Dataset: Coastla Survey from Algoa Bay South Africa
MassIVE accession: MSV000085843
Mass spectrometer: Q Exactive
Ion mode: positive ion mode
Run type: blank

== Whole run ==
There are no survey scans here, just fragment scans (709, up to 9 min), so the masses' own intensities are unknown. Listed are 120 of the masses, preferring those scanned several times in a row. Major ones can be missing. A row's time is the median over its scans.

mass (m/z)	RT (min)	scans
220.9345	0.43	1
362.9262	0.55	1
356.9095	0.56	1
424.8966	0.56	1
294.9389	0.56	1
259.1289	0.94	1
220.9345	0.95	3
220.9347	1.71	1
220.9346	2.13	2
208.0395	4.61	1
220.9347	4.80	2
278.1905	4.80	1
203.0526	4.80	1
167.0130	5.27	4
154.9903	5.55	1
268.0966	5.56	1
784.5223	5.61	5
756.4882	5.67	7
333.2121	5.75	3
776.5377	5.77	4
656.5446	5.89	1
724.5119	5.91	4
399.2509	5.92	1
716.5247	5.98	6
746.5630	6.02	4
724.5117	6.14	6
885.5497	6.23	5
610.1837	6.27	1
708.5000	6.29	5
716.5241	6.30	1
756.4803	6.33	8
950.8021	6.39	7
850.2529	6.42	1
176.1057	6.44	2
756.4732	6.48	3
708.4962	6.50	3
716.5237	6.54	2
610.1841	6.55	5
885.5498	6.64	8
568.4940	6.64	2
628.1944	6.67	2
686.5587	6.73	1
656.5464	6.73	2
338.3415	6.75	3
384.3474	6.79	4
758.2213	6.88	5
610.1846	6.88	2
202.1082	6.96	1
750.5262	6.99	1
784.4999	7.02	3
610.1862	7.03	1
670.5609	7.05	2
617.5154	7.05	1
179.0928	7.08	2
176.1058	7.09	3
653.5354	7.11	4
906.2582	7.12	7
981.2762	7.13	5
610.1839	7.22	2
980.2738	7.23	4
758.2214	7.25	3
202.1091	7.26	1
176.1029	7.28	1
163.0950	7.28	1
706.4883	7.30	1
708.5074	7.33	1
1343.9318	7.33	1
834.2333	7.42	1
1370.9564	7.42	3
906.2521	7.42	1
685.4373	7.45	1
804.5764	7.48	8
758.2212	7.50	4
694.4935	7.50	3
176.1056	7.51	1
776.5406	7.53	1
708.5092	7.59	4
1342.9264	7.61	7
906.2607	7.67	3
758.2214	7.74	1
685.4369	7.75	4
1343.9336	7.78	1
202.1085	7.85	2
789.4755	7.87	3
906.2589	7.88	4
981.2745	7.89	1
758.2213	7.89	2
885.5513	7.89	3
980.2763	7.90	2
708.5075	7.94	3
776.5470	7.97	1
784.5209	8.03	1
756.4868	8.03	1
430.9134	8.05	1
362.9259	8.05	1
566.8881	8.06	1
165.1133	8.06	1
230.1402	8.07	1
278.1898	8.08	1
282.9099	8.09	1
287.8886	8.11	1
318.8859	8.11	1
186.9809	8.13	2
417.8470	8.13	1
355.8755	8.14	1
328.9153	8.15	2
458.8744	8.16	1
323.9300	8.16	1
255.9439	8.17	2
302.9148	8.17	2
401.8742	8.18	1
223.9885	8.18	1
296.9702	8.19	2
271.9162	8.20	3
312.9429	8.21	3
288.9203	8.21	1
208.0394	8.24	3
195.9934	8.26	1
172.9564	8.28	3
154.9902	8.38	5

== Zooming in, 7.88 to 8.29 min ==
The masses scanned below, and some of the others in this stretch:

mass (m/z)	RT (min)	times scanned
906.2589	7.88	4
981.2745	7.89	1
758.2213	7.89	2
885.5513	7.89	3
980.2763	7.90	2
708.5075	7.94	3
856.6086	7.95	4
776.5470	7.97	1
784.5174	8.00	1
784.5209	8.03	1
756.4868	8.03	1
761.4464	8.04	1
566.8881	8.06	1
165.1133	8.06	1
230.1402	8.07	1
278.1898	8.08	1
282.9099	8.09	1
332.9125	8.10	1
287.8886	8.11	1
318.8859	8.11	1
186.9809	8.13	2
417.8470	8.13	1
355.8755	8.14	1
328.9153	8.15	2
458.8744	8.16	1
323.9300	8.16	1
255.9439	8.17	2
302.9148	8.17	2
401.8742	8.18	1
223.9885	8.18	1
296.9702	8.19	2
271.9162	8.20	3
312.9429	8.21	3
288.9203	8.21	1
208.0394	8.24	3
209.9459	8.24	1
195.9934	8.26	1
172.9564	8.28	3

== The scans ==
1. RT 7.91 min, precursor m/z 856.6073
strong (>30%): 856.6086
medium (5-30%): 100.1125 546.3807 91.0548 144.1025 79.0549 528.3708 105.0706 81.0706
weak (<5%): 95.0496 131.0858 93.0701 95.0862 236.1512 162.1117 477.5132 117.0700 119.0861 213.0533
Fragments: 546.3807 C32H52NO6+, 100.1125 C6H14N+, 91.0548 C7H7+. Level 3: DGTS 44:12 | C54H81NO7 | [M+H]+.

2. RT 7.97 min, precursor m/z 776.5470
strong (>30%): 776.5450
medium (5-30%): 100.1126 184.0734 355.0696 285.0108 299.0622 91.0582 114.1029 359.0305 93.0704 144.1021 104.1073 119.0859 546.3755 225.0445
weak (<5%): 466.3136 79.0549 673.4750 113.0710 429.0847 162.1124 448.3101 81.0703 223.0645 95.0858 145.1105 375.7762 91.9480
Fragments with one fitting formula: 119.0859 C9H11+, 104.1073 C5H14NO+, 100.1126 C6H14N+, 93.0704 C7H9+, 79.0549 C6H7+. No formula scored well. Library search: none.

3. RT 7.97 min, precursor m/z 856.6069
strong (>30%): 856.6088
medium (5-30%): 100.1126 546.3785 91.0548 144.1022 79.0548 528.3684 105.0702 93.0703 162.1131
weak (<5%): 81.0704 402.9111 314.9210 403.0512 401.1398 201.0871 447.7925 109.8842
Peaks explained: 546.3785 C32H52NO6+, 528.3684 C32H50NO5+, 144.1022 C7H14NO2+, 100.1126 C6H14N+, 91.0548 C7H7+, 79.0548 C6H7+. Tentative composition C54H82NO7+.

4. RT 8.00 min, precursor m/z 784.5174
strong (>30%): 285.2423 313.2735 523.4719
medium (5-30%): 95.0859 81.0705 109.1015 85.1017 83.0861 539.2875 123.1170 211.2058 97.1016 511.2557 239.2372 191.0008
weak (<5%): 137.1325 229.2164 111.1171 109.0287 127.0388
Fragments: 523.4719 C33H63O4+, 313.2735 C19H37O3+, 285.2423 C17H33O3+, 95.0859 C7H11+. C39H78NO12S+; most likely C39H74O12S as [M+NH4]+. No structure assigned. Likely class: Glycerolipids.

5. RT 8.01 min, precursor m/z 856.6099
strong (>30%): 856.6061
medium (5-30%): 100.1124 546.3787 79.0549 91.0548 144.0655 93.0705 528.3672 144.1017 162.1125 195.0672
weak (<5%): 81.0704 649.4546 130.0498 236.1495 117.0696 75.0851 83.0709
Assigned ions: 546.3787 C32H52NO6+, 100.1124 C6H14N+, 91.0548 C7H7+, 79.0549 C6H7+. Lipid: DGTS 44:12 (C54H81NO7, [M+H]+).

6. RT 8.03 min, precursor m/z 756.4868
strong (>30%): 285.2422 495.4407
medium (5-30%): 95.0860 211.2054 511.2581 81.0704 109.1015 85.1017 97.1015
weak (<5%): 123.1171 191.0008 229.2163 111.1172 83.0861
Peaks explained: 511.2581 C23H43O10S+, 495.4407 C31H59O4+, 285.2422 C17H33O3+, 211.2054 C14H27O+, 95.0860 C7H11+, 81.0704 C6H9+. Likely the lipid SQDG 28:0 (C37H70O12S, [M+NH4]+).

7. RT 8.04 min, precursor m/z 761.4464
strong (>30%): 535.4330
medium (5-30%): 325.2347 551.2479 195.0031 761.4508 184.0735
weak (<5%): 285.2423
Comes out with scan 6, and together they fit one molecule, C37H70O12S, as [M+NH4]+ there and [M+Na]+ here. Likely the lipid SQDG 28:0 (C37H70O12S, [M+Na]+).

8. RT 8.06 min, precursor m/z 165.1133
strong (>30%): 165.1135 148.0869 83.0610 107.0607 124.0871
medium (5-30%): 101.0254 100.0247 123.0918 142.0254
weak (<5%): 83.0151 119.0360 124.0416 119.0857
Fragment formulas: 148.0869 C8H10N3+, 107.0607 C6H7N2+, 83.0610 C4H7N2+. Ion formula C8H13N4+; adduct and structure open.

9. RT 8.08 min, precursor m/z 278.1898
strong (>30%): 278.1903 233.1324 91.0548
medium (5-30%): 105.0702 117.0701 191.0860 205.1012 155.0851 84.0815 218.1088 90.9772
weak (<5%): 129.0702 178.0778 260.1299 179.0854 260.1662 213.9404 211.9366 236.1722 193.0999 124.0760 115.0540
Ion formula C20H24N+; adduct and structure open. Likely class: Dibenzocycloheptenes.

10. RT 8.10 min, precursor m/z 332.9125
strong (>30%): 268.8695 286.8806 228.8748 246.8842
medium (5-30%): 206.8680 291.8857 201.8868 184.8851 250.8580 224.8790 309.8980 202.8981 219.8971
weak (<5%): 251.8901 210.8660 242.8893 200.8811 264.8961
Reads as inorganic or metal-containing ion.

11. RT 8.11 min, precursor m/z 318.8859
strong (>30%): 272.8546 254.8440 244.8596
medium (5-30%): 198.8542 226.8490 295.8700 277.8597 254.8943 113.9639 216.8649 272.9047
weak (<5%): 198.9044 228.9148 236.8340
Reads as inorganic or metal-containing ion.

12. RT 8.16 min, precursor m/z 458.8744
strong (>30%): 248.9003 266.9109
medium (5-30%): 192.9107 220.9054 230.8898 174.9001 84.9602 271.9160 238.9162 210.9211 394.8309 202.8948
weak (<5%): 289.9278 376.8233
Reads as inorganic or metal-containing ion.

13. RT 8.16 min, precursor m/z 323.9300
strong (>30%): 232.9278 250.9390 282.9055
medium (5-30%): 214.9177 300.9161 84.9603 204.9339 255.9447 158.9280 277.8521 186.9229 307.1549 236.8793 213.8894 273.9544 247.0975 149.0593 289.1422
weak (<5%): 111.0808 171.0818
Reads as inorganic or metal-containing ion.

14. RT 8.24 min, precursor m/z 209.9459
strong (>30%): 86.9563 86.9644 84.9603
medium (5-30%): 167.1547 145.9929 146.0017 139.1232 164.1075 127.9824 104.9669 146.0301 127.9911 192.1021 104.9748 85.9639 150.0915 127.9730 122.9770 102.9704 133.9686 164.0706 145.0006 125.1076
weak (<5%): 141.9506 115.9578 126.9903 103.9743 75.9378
Reads as inorganic or metal-containing ion.

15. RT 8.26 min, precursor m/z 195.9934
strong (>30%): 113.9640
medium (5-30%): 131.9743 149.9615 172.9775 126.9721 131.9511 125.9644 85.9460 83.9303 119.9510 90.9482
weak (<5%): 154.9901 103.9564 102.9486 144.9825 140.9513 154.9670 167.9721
Reads as inorganic or metal-containing ion.

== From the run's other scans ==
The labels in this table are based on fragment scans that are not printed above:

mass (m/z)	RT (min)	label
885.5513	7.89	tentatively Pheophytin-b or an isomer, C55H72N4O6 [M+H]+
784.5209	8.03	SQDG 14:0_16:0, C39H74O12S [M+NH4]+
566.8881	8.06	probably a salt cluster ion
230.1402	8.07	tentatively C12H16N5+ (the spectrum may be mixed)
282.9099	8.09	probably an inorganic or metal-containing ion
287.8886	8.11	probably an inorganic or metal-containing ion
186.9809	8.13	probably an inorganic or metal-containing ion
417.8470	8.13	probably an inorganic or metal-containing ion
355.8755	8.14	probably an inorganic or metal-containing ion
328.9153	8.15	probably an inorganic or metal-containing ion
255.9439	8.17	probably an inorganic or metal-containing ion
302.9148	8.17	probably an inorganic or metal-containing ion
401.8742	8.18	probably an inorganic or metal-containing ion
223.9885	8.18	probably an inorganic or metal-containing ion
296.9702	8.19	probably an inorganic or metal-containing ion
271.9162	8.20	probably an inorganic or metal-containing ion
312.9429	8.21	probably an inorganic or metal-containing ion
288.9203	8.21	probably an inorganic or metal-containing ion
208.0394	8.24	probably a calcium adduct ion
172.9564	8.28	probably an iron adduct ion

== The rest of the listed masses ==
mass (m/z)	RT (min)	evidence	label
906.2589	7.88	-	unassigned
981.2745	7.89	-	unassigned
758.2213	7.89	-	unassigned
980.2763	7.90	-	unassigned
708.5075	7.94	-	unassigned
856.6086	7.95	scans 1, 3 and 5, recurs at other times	DGTS 44:12, C54H81NO7 [M+H]+ (perhaps background, or a peak's tail)
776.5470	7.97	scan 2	unassigned
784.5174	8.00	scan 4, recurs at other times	probably C39H74O12S [M+NH4]+ (perhaps background, or a peak's tail)
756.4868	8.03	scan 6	likely SQDG 28:0, C37H70O12S [M+NH4]+
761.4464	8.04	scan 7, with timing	probably [M+Na]+ of the molecule that gives 756.4868 (likely SQDG 28:0)
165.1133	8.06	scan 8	C8H13N4+
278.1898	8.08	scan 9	C20H24N+
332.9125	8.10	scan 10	probably an inorganic or metal-containing ion
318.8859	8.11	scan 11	probably an inorganic or metal-containing ion
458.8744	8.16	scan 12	probably an inorganic or metal-containing ion
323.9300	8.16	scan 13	probably an inorganic or metal-containing ion
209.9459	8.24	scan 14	probably an inorganic or metal-containing ion
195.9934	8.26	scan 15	probably an inorganic or metal-containing ion

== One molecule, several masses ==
- At 8.03 min, 2 masses probably come from one molecule, likely SQDG 28:0 (C37H70O12S): 756.4868 [M+NH4]+ and 761.4464 [M+Na]+.